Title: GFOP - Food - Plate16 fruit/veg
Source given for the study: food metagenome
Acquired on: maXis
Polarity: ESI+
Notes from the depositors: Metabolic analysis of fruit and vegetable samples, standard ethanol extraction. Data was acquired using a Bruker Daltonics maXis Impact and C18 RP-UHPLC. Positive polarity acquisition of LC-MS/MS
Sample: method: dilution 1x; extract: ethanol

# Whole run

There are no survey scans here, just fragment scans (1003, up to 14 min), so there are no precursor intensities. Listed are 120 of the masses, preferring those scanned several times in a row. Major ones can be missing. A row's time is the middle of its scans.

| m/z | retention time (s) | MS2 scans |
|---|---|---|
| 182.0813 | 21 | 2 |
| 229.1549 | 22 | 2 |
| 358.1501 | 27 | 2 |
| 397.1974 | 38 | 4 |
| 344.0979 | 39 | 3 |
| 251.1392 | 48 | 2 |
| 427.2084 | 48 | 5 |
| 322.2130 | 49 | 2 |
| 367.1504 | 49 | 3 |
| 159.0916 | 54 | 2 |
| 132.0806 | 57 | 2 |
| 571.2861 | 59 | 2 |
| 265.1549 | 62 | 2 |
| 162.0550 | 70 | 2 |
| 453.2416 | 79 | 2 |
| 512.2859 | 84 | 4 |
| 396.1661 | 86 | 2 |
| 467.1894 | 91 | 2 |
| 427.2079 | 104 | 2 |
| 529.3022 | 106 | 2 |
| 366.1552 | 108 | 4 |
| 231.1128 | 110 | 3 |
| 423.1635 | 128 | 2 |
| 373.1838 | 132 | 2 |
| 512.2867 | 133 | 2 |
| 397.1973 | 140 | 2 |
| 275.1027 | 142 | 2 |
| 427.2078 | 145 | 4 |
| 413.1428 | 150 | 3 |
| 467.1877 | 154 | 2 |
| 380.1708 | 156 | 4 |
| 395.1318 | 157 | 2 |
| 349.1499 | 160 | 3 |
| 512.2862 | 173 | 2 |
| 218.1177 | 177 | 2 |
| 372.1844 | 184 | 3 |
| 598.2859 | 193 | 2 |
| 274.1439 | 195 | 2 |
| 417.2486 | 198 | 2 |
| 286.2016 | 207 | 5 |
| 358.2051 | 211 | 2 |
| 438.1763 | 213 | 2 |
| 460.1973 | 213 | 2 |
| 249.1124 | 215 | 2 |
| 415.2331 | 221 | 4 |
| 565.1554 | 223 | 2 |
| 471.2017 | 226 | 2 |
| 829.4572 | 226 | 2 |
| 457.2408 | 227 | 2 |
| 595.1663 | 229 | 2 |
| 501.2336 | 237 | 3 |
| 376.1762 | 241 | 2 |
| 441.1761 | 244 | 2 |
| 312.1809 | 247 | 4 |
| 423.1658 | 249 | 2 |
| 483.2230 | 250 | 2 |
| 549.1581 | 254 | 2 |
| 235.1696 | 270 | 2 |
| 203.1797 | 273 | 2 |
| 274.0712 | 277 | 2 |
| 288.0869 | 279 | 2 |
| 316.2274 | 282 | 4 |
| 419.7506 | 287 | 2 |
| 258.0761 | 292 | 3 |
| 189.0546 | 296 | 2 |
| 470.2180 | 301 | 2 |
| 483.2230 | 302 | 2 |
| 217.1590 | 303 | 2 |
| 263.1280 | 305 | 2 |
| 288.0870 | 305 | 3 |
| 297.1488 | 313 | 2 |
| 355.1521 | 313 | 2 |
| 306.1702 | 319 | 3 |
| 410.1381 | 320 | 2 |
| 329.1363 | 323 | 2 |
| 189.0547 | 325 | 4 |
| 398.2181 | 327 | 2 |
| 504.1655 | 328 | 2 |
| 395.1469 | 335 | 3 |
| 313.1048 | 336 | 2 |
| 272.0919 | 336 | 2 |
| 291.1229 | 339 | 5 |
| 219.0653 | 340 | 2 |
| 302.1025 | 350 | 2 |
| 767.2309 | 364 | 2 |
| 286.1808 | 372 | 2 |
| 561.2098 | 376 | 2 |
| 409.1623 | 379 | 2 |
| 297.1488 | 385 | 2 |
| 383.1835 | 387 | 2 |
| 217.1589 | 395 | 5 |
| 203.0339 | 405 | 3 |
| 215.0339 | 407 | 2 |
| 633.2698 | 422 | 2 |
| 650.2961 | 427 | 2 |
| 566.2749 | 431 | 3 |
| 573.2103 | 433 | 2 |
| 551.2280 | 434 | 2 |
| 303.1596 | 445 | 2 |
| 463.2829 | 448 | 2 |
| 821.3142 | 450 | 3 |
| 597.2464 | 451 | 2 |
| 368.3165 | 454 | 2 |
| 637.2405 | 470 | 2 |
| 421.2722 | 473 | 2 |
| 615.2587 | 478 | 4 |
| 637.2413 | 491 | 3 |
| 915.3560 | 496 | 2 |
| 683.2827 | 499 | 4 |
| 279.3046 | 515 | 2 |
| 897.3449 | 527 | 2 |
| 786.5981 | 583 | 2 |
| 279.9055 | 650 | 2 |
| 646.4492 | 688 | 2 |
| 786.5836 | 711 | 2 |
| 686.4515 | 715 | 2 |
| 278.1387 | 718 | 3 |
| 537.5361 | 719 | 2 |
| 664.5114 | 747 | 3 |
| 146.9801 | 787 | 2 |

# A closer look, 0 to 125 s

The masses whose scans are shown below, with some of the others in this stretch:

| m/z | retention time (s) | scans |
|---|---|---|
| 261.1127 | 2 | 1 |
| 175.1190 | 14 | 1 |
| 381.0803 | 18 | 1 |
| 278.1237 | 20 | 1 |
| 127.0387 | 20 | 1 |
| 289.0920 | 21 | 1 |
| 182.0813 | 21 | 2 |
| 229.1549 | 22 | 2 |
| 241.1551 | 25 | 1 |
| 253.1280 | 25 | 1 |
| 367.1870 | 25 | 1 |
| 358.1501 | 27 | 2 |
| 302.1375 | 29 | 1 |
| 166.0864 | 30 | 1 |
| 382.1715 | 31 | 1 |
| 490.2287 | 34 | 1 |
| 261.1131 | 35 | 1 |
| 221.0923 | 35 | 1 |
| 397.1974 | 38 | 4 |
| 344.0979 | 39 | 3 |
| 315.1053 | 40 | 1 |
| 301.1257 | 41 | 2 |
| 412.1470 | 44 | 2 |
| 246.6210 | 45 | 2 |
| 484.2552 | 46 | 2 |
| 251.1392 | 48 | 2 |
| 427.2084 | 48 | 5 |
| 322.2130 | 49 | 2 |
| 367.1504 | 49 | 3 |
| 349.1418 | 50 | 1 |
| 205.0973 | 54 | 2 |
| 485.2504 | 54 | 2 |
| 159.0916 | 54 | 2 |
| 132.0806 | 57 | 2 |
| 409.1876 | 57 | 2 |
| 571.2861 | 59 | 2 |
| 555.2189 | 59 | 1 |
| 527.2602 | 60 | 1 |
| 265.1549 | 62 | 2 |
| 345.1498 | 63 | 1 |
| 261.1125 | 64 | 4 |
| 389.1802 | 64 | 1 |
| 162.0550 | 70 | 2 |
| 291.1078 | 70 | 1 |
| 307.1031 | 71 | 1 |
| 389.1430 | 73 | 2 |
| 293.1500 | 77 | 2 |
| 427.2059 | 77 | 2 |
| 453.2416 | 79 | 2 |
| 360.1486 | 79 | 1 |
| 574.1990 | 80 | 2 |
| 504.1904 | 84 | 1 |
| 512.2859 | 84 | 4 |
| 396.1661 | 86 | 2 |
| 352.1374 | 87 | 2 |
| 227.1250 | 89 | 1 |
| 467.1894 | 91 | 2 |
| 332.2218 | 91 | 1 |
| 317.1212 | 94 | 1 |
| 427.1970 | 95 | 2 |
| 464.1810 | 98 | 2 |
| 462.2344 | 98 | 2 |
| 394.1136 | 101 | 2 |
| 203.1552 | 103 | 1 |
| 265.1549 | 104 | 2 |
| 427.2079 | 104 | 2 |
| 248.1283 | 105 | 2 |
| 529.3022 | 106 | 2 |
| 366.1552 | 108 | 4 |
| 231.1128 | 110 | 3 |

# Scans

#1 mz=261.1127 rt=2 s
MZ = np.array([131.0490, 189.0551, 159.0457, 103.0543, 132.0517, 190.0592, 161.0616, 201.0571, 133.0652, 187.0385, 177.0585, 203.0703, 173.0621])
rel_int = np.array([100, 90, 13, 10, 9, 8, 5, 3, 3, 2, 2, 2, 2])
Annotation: C15H17O4+; most likely C15H16O4 as [M+H]+. No structure assigned. Estimated probability 0.74.
Chance of each structure:
Meranzin, COc1ccc2ccc(=O)oc2c1CC(O)C(C)(C)O as [M+H-H2O]+, p=0.13
Isomeranzin, COc1ccc2ccc(=O)oc2c1CC(=O)C(C)C as [M+H]+, p=0.09
Meranzin, COc1ccc2ccc(=O)oc2c1CC1OC1(C)C as [M+H]+, p=0.08
not listed, p=0.70
Peak formulas, by exact mass:
189.0551 C11H9O3+ (C4H8O lost)
131.0490 C9H7O+
103.0543 C8H7+

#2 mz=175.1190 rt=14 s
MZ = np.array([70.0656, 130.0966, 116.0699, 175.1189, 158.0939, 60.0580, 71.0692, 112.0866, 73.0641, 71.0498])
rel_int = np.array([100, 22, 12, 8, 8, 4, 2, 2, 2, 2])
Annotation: Likely Arginine, NC(N)=NCCCC(N)C(=O)O (C6H14N4O2, [M+H]+). Estimated probability 0.85. Likely class: Carboxylic acids and derivatives.
Chance of each structure for C6H14N4O2 [M+H]+:
Arginine, NC(N)=NCCCC(N)C(=O)O, p=0.85
not listed, p=0.15
Peak formulas, by exact mass:
175.1189 C6H15N4O2+ (precursor)
130.0966 C5H12N3O+ (CH3NO lost)
116.0699 C5H10NO2+ from *CCCC(N)C(=O)O
70.0656 C4H8N+

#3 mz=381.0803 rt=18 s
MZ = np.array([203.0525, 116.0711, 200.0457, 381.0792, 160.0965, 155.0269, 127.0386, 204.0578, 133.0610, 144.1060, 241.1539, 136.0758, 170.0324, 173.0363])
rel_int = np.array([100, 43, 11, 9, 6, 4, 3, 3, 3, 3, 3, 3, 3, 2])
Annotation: Likely inorganic or metal-containing ion. This scan alone may not settle the call. Estimated probability 0.78.

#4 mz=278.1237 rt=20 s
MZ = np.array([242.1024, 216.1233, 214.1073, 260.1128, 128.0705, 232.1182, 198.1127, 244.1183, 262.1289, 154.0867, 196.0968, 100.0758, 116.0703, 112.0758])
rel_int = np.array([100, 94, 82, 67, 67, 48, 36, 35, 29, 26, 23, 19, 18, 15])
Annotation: C11H20NO7+; most likely C11H19NO7 as [M+H]+. No structure assigned. Estimated probability 0.97.
Chance of each structure for C11H19NO7 [M+H]+:
O=C(CN1CCCC1C(=O)O)C(O)C(O)C(O)CO, p=0.25
O=C(O)C1CCCN1CC1(O)OCC(O)C(O)C1O, p=0.12
N-(1-Deoxy-1-fructosyl)proline, O=C(O)C1CCCN1CC1(O)OC(CO)C(O)C1O, p=0.07
O=C(O)C1CCCN1C1C(O)OC(CO)C(O)C1O, p=0.05
not listed, p=0.51
Peak formulas, by exact mass:
260.1128 C11H18NO6+ (H2O lost)
242.1024 C11H16NO5+ (2 H2O lost)
232.1182 C10H18NO5+ (CH2O2 lost)
216.1233 C10H18NO4+ (CH2O3 lost)
214.1073 C10H16NO4+ (CH2O2 + H2O lost)
198.1127 C10H16NO3+ (CH4O4 lost)
196.0968 C10H14NO3+
154.0867 C8H12NO2+
128.0705 C6H10NO2+
116.0703 C5H10NO2+
112.0758 C6H10NO+
100.0758 C5H10NO+

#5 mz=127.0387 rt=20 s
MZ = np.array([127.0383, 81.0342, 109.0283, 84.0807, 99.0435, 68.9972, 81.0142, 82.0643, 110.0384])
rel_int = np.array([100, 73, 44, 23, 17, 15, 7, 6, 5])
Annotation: Mass differences fit H2O to 109.0283, CO to 99.0435, CH2O2 to 81.0342. Small ions: 109.0283 C6H5O2+.

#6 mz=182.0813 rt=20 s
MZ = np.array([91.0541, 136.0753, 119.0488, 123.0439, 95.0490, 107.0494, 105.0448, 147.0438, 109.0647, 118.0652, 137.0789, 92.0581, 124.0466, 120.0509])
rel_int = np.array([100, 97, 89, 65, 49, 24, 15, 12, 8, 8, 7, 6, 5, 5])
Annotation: Tyrosine, C9H11NO3, [M+H]+, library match (level 2). SMILES NC(Cc1ccc(O)cc1)C(=O)O.
Peak formulas, by exact mass:
147.0438 C9H7O2+ (H2O + NH3 lost)
136.0753 C8H10NO+ tyrosine immonium
123.0439 C7H7O2+ (C2H5NO lost)
119.0488 C8H7O+ (CH5NO2 lost)
118.0652 C8H8N+ (CH2O2 + H2O lost)
109.0647 C7H9O+ from *Cc1ccc(O)cc1
107.0494 C7H7O+ hydroxybenzyl
95.0490 C6H7O+ from *c1ccc(O)cc1
91.0541 C7H7+ benzyl/tropylium

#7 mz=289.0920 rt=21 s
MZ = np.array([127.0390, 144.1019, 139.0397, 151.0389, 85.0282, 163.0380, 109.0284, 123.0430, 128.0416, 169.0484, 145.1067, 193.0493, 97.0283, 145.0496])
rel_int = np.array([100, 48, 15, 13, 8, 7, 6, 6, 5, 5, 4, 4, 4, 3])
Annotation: Composition C12H17O8+; not identified further. Estimated probability 1.00.
Peak formulas, by exact mass:
193.0493 C10H9O4+
169.0484 C8H9O4+
163.0380 C9H7O3+
151.0389 C8H7O3+
139.0397 C7H7O3+
127.0390 C6H7O3+
123.0430 C7H7O2+
109.0284 C6H5O2+
85.0282 C4H5O2+

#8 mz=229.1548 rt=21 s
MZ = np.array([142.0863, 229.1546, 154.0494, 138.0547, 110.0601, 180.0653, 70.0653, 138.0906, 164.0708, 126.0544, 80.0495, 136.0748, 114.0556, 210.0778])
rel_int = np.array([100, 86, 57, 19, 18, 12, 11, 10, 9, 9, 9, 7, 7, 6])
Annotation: [M]+ of C11H21N2O3; best candidate, uncertain: Tmap, CC(C(=O)N1CCCC1C(=O)[O-])[N+](C)(C)C. This scan alone may not settle the call. Estimated probability 0.63.
Chance of each structure for C11H20N2O3 [M]+:
Tmap, CC(C(=O)N1CCCC1C(=O)[O-])[N+](C)(C)C, p=0.63
not listed, p=0.37
Peak formulas, by exact mass:
229.1546 C11H21N2O3+ (precursor)
142.0863 C7H12NO2+ (C4H9NO lost)
138.0906 C8H12NO+ (C3H9NO2 lost)
136.0748 C8H10NO+
126.0544 C6H8NO2+
114.0556 C5H8NO2+
110.0601 C6H8NO+
80.0495 C5H6N+
70.0653 C4H8N+

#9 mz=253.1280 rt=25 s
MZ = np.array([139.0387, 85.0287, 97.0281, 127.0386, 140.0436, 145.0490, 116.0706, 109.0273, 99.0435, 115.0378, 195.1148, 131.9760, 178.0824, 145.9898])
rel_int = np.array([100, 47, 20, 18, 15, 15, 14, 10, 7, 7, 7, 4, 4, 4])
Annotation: C10H21O7+; most likely C10H20O7 as [M+H]+. No structure assigned. This scan alone may not settle the call. Estimated probability 0.82.
Peak formulas, by exact mass:
139.0387 C7H7O3+
127.0386 C6H7O3+
109.0273 C6H5O2+
99.0435 C5H7O2+
97.0281 C5H5O2+
85.0287 C4H5O2+

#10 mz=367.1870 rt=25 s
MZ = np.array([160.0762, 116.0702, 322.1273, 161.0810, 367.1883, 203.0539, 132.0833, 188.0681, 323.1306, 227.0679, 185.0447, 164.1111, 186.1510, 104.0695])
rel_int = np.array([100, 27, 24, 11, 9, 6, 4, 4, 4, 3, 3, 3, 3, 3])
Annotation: Tentatively CN(C)CCc1c[nH]c2ccc(OC3OC(CO)C(O)C(O)C3O)cc12 or a related isomer (C18H26N2O6, [M+H]+). Estimated probability 0.50.
Peak formulas, by exact mass:
367.1883 C18H27N2O6+ (precursor)
322.1273 C16H20NO6+ (C2H7N lost)
203.0539 C8H11O6+
160.0762 C10H10NO+
116.0702 C5H10NO2+

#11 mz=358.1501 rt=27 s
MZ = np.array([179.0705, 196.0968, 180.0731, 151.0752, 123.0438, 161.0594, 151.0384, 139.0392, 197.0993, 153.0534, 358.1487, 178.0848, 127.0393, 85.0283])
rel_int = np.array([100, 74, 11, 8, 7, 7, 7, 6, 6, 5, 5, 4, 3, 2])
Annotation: Ion formula probably C16H24NO8+. Estimated probability 0.77.
Peak formulas, by exact mass:
358.1487 C16H24NO8+ (precursor)
196.0968 C10H14NO3+
179.0705 C10H11O3+
161.0594 C10H9O2+
151.0752 C9H11O2+
151.0384 C8H7O3+
139.0392 C7H7O3+
123.0438 C7H7O2+

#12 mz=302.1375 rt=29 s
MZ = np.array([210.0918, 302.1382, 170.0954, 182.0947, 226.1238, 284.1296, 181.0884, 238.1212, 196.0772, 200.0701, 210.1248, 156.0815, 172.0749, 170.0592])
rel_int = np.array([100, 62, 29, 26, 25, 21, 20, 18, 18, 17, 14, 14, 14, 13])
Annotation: Mass differences fit CH2O2 + H2O to 238.1212, C5H8O4 to 170.0954.

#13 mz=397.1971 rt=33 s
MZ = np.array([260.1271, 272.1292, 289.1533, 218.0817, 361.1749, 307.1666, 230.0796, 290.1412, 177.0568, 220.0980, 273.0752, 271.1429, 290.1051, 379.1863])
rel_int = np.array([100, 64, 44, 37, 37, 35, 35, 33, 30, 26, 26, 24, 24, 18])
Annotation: Ion formula probably C19H29N2O7+. Estimated probability 0.69.
Peak formulas, by exact mass:
379.1863 C19H27N2O6+ (H2O lost)
361.1749 C19H25N2O5+ (2 H2O lost)
289.1533 C16H21N2O3+
271.1429 C16H19N2O2+
260.1271 C15H18NO3+
218.0817 C12H12NO3+
177.0568 C13H7N+•

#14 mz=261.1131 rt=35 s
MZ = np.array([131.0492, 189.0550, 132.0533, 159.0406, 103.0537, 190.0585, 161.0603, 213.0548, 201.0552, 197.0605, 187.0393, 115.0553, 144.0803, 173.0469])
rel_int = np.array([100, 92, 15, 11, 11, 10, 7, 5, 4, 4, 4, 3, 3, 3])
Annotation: C15H17O4+; most likely C15H16O4 as [M+H]+. No structure assigned. Estimated probability 0.73.
Chance of each structure:
Meranzin, COc1ccc2ccc(=O)oc2c1CC(O)C(C)(C)O as [M+H-H2O]+, p=0.13
Isomeranzin, COc1ccc2ccc(=O)oc2c1CC(=O)C(C)C as [M+H]+, p=0.09
Meranzin, COc1ccc2ccc(=O)oc2c1CC1OC1(C)C as [M+H]+, p=0.08
not listed, p=0.70
Peak formulas, by exact mass:
213.0548 C13H9O3+
189.0550 C11H9O3+ (C4H8O lost)
161.0603 C10H9O2+
131.0492 C9H7O+
103.0537 C8H7+

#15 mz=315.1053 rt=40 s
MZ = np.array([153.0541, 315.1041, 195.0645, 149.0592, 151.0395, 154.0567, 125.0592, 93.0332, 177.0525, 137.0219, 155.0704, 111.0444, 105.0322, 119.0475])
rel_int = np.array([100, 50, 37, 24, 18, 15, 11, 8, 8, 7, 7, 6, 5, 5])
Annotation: Small ions: 155.0704 C8H11O3+, 153.0541 C8H9O3+, 111.0444 C6H7O2+, 93.0332 C6H5O+.

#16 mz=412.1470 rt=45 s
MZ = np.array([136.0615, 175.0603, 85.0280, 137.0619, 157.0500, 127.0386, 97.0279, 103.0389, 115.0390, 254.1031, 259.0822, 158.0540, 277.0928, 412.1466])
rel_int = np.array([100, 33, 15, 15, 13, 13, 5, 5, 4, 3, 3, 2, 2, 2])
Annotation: Ion formula probably C16H22N5O8+. Estimated probability 0.59.
Peak formulas, by exact mass:
412.1466 C16H22N5O8+ (precursor)
136.0615 C5H6N5+
127.0386 C6H7O3+
115.0390 C5H7O3+
103.0389 C4H7O3+
97.0279 C5H5O2+
85.0280 C4H5O2+

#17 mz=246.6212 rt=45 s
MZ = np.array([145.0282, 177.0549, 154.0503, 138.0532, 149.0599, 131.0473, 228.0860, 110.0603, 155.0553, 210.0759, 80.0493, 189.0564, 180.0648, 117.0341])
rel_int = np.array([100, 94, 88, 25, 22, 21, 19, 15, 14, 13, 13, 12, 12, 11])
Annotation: Not annotated.

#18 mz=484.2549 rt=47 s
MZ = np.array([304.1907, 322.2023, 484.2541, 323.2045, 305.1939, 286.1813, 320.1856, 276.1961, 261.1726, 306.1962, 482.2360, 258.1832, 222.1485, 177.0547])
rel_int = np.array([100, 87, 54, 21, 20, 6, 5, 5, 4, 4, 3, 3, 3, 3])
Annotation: C24H38NO9+; most likely C24H37NO9 as [M+H]+. No structure assigned.

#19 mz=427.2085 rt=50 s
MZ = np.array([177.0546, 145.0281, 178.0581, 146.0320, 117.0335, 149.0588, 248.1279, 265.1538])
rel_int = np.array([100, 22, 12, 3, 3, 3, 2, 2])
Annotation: C20H31N2O8+; most likely C20H30N2O8 as [M+H]+. No structure assigned. Estimated probability 0.94.
Chance of each structure for C20H30N2O8 [M+H]+:
COc1cc(C=CC(=O)NCCCCNCC(=O)C(O)C(O)C(O)CO)ccc1O (in silico), p=0.21
not listed, p=0.79
Peak formulas, by exact mass:
177.0546 C10H9O3+
145.0281 C9H5O2+

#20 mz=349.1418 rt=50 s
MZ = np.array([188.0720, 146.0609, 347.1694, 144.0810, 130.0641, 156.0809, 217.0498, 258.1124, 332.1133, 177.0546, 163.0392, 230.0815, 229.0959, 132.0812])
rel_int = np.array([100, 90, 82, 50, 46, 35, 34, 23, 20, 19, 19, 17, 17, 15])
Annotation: Mass differences fit C8H13NO5 to 146.0609. Small ions: 156.0809 C11H10N+, 144.0810 C10H10N+, 132.0812 C9H10N+.

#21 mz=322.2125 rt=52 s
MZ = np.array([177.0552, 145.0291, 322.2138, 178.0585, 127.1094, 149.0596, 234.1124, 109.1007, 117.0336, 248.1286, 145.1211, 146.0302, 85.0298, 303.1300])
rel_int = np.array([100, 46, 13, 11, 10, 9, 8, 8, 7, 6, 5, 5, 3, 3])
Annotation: [M+H]+ of C17H27N3O3; best candidate, uncertain: COc1cc(C=CC(=O)NCCCCNCCCN)ccc1O. Estimated probability 0.56.
Chance of each structure for C17H27N3O3 [M+H]+:
COc1cc(C=CC(=O)NCCCCNCCCN)ccc1O, p=0.56
COc1cc(C=CC(=O)NCCCNCCCCN)ccc1O (in silico), p=0.05
not listed, p=0.39
Peak formulas, by exact mass:
322.2138 C17H28N3O3+ (precursor)
248.1286 C14H18NO3+ (C3H10N2 lost)
234.1124 C13H16NO3+ (C4H12N2 lost)
177.0552 C10H9O3+
149.0596 C9H9O2+
145.0291 C9H5O2+
117.0336 C8H5O+
109.1007 C8H13+

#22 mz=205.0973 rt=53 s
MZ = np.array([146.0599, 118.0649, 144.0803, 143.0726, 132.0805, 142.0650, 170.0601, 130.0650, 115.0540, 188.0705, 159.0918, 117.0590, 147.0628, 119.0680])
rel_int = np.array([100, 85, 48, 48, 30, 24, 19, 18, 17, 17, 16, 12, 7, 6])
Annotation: [M+H]+ of Tryptophan (C11H12N2O2); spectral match. c12ccccc1[nH]cc2CC(N)C(=O)O.
Peak formulas, by exact mass:
188.0705 C11H10NO2+ (NH3 lost)
170.0601 C11H8NO+ (H2O + NH3 lost)
159.0918 C10H11N2+ tryptophan immonium
146.0599 C9H8NO+ (C2H5NO lost)
144.0803 C10H10N+ (CH3NO2 lost)
143.0726 C10H9N+•
142.0650 C10H8N+ (CH5NO2 lost)
132.0805 C9H10N+ from *Cc1c[nH]c2ccccc12
130.0650 C9H8N+ indolylmethyl (quinolinium)
118.0649 C8H8N+ from *c1c[nH]c2ccccc12
115.0540 C9H7+ (C2H6N2O2 lost)

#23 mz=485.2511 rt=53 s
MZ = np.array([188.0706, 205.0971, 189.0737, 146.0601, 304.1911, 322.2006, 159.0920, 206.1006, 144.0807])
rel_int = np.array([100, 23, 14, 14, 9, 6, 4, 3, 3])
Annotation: Unknown.

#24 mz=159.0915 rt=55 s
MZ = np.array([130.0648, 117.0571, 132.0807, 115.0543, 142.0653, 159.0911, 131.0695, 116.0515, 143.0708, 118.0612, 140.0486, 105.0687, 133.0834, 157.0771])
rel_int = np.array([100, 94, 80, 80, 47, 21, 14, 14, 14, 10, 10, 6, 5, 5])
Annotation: C10H11N2+; most likely C10H10N2 as [M+H]+. No structure assigned. Estimated probability 0.94.
Chance of each structure for C10H10N2 [M+H]+:
1,2,3,4-tetrahydropyrrolo[2,3-b]indole, c1ccc2c3c([nH]c2c1)NCC3, p=0.39
3-(aziridin-2-yl)-1H-indole, c1ccc2c(C3CN3)c[nH]c2c1, p=0.10
2-(1H-indol-3-yl)ethanimine, N=CCc1c[nH]c2ccccc12, p=0.06
not listed, p=0.45
Peak formulas, by exact mass:
159.0911 C10H11N2+ (precursor)
142.0653 C10H8N+ (NH3 lost)
132.0807 C9H10N+ (HCN lost)
130.0648 C9H8N+ (CH3N lost)
117.0571 C8H7N+•
115.0543 C9H7+ (CH4N2 lost)

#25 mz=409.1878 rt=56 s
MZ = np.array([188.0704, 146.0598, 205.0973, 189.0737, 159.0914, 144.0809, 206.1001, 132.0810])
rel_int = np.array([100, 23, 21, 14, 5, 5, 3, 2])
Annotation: Comes out with scan 22, and together they fit one molecule, C11H12N2O2, as [M+H]+ there and [2M+H]+ here. So this ion is probably C22H25N4O4+.
Peak formulas, by exact mass:
205.0973 C11H13N2O2+
188.0704 C11H10NO2+
159.0914 C10H11N2+
146.0598 C9H8NO+
144.0809 C10H10N+

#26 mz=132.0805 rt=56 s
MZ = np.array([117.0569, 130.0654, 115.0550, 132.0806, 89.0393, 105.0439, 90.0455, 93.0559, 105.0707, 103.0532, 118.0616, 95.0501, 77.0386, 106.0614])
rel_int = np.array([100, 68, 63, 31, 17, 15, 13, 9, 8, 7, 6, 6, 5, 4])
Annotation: Composition C9H10N+; not identified further. May be an in-source fragment. Estimated probability 0.98.
Peak formulas, by exact mass:
132.0806 C9H10N+ (precursor)
117.0569 C8H7N+•
115.0550 C9H7+ (NH3 lost)
105.0707 C8H9+ (HCN lost)
103.0532 C8H7+ (CH3N lost)
90.0455 C7H6+•
89.0393 C7H5+ (C2H5N lost)
77.0386 C6H5+ (C3H5N lost)

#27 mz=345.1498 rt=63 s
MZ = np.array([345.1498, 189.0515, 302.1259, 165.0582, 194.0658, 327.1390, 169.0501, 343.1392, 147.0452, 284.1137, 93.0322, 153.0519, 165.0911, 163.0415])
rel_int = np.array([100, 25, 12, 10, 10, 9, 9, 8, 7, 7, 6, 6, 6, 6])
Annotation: Mass differences fit H2O to 327.1390. Small ions: 165.0911 C10H13O2+.

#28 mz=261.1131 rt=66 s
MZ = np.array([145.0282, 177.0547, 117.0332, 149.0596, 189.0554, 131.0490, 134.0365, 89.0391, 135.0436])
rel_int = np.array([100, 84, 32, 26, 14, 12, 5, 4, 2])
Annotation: Composition C15H17O4+; not identified further. Estimated probability 1.00.
Chance of each structure for C15H16O4 [M+H]+:
COc1cc(C=CC(=O)OC2CC=CC2)ccc1O, p=0.09
COc1cc(C=CC(=O)O)ccc1OC1CC=CC1, p=0.04
not listed, p=0.87
Peak formulas, by exact mass:
189.0554 C11H9O3+ (C4H8O lost)
177.0547 C10H9O3+ (C5H8O lost)
149.0596 C9H9O2+
145.0282 C9H5O2+
131.0490 C9H7O+
117.0332 C8H5O+
89.0391 C7H5+

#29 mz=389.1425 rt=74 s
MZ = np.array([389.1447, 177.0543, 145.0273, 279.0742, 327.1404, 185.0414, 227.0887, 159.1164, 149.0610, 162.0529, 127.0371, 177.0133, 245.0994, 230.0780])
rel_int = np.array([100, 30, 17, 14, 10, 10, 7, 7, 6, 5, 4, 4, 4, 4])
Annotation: Mass differences fit C6H10O5 to 227.0887. Small ions: 159.1164 C12H15+.

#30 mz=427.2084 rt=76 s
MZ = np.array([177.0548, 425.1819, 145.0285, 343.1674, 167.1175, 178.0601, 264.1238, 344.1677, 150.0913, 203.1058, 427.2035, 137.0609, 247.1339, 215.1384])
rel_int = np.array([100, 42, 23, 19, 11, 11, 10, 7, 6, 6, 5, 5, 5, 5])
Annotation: C20H31N2O8+; most likely C20H30N2O8 as [M+H]+. No structure assigned. Estimated probability 0.90.
Chance of each structure for C20H30N2O8 [M+H]+:
COc1cc(C=CC(=O)NCCCCNCC(=O)C(O)C(O)C(O)CO)ccc1O (in silico), p=0.18
not listed, p=0.82
Peak formulas, by exact mass:
427.2035 C20H31N2O8+ (precursor)
264.1238 C14H18NO4+
215.1384 C10H19N2O3+
203.1058 C13H15O2+
177.0548 C10H9O3+
167.1175 C9H15N2O+
150.0913 C9H12NO+
145.0285 C9H5O2+

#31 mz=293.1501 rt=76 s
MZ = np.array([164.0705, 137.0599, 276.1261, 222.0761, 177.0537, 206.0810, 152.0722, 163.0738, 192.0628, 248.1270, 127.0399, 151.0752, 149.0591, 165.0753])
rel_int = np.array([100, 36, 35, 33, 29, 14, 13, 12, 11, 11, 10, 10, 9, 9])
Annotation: Ion formula probably C15H21N2O4+. Estimated probability 0.78.
Peak formulas, by exact mass:
248.1270 C14H18NO3+ (CH3NO lost)
222.0761 C11H12NO4+ (C4H9N lost)
206.0810 C11H12NO3+ (C4H9NO lost)
177.0537 C10H9O3+
164.0705 C9H10NO2+
151.0752 C9H11O2+
149.0591 C9H9O2+
137.0599 C8H9O2+

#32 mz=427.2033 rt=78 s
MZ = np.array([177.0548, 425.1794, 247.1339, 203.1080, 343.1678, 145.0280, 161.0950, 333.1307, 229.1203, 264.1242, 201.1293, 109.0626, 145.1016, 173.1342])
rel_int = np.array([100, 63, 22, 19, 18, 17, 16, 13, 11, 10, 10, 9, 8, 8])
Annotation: Small ions: 145.1016 C11H13+.

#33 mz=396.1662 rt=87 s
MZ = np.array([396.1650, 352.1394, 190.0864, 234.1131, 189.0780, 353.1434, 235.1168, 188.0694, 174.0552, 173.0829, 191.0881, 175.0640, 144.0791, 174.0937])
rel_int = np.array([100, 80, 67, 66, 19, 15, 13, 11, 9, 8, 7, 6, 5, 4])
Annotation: C19H26NO8+; most likely C19H25NO8 as [M+H]+. No structure assigned. Estimated probability 0.79.
Peak formulas, by exact mass:
396.1650 C19H26NO8+ (precursor)
352.1394 C17H22NO7+ (C2H4O lost)
234.1131 C13H16NO3+
190.0864 C11H12NO2+
189.0780 C11H11NO2+•
174.0552 C10H8NO2+
173.0829 C11H11NO+•

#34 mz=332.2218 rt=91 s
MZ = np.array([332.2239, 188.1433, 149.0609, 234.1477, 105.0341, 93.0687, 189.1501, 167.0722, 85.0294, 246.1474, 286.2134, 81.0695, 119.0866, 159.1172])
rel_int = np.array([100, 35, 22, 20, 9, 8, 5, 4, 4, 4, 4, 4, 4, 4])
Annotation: Small ions: 159.1172 C12H15+, 81.0695 C6H9+.

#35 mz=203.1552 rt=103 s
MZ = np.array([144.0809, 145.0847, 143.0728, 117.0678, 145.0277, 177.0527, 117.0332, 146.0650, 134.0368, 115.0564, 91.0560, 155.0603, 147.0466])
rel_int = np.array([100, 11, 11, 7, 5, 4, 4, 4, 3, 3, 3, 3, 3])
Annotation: Mass differences fit C3H9N to 144.0809. Small ions: 144.0809 C10H10N+. Ranked ion formulas (unconfirmed): C13H19N2+, score 0.17.

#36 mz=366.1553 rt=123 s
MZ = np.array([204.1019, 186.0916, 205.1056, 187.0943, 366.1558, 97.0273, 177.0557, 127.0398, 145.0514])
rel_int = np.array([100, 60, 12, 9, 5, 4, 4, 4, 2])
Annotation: C18H24NO7+; most likely C18H23NO7 as [M+H]+. No structure assigned. Estimated probability 0.84.
Chance of each structure for C18H23NO7 [M+H]+:
O=C(CCCc1c[nH]c2ccccc12)OC1OC(CO)C(O)C(O)C1O, p=0.18
OCC1OC(OCCNc2cc(O)cc3ccccc23)C(O)C(O)C1O (in silico), p=0.05
not listed, p=0.77
Peak formulas, by exact mass:
366.1558 C18H24NO7+ (precursor)
204.1019 C12H14NO2+
186.0916 C12H12NO+

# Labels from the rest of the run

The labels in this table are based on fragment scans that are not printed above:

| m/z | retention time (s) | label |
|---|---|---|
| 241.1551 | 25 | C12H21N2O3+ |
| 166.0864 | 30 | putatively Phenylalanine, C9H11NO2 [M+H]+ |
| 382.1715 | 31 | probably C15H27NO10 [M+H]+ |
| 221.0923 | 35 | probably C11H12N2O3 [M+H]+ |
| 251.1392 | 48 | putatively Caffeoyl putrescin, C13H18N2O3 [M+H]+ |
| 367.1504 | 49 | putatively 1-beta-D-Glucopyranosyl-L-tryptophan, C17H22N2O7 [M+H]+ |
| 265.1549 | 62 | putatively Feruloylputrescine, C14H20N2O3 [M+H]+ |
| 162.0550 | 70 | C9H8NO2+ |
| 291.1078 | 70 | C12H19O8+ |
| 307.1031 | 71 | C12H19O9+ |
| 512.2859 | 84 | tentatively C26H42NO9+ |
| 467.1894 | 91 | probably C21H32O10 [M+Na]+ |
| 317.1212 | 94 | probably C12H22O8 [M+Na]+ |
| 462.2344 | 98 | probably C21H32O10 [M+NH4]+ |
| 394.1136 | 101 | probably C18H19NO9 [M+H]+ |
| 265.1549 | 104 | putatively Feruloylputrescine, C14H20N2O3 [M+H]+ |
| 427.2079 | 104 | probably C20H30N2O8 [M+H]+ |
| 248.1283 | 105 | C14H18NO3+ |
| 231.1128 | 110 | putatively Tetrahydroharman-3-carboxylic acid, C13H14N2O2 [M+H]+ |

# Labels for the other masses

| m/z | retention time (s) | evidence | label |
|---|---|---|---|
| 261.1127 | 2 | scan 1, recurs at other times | probably C15H16O4 [M+H]+ (perhaps background, or a peak's tail) |
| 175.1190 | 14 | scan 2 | likely Arginine, C6H14N4O2 [M+H]+ |
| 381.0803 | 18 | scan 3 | probably an inorganic or metal-containing ion |
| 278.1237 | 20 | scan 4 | probably C11H19NO7 [M+H]+ |
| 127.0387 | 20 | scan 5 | unknown |
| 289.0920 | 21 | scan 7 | C12H17O8+ |
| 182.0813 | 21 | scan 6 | putatively Tyrosine, C9H11NO3 [M+H]+ |
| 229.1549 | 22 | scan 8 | tentatively Tmap, C11H21N2O3 [M]+ |
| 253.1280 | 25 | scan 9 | probably C10H20O7 [M+H]+ |
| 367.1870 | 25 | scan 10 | tentatively CN(C)CCc1c[nH]c2ccc(OC3OC(CO)C(O)C(O)C3O)cc12 or an isomer, C18H26N2O6 [M+H]+ |
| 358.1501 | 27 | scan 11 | tentatively C16H24NO8+ |
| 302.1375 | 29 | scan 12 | unknown |
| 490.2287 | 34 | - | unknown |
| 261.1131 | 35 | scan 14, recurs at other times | probably C15H16O4 [M+H]+ (perhaps background, or a peak's tail) |
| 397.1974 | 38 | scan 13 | tentatively C19H29N2O7+ |
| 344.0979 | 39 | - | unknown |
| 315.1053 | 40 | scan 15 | unknown |
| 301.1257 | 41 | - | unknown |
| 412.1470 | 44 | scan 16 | tentatively C16H22N5O8+ |
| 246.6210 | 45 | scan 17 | unknown |
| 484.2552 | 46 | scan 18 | probably C24H37NO9 [M+H]+ |
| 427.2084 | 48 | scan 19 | probably C20H30N2O8 [M+H]+ |
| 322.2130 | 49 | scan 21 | tentatively COc1cc(C=CC(=O)NCCCCNCCCN)ccc1O, C17H27N3O3 [M+H]+ |
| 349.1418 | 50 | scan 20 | unknown |
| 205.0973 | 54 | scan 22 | putatively Tryptophan, C11H12N2O2 [M+H]+ |
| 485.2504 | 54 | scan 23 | unknown |
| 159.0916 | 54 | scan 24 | probably C10H10N2 [M+H]+ |
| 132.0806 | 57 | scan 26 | probably C9H10N+ |
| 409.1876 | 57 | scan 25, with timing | probably [2M+H]+ of the molecule that gives 205.0973 (putatively Tryptophan) |
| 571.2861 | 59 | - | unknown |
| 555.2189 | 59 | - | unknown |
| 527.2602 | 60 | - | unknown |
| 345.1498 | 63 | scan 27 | unknown |
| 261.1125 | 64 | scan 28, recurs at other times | C15H17O4+ (perhaps background, or a peak's tail) |
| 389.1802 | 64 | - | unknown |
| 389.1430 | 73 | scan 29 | unknown |
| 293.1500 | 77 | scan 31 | tentatively C15H21N2O4+ |
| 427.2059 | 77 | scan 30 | probably C20H30N2O8 [M+H]+ |
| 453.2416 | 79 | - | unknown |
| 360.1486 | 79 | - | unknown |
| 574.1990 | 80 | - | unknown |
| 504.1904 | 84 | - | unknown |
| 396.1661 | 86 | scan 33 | probably C19H25NO8 [M+H]+ |
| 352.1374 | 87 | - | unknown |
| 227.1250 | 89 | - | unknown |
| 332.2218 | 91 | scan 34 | unknown |
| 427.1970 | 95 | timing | probably [M+H-H2O]+ of the molecule that gives 462.2344 (C21H32O10) |
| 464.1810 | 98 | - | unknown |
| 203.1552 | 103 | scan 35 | unknown |
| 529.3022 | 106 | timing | probably [2M+H]+ of the molecule that gives 265.1549 (putatively Feruloylputrescine) |
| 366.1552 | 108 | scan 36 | probably C18H23NO7 [M+H]+ |

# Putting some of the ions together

- At 54 s, 2 masses probably come from one molecule, putatively Tryptophan (C11H12N2O2): 205.0973 [M+H]+ and 409.1876 [2M+H]+.
- At 98 s, 2 masses probably come from one molecule, C21H32O10: 462.2344 [M+NH4]+ and 427.1970 [M+H-H2O]+.
- At 104 s, 2 masses probably come from one molecule, putatively Feruloylputrescine (C14H20N2O3): 265.1549 [M+H]+ and 529.3022 [2M+H]+.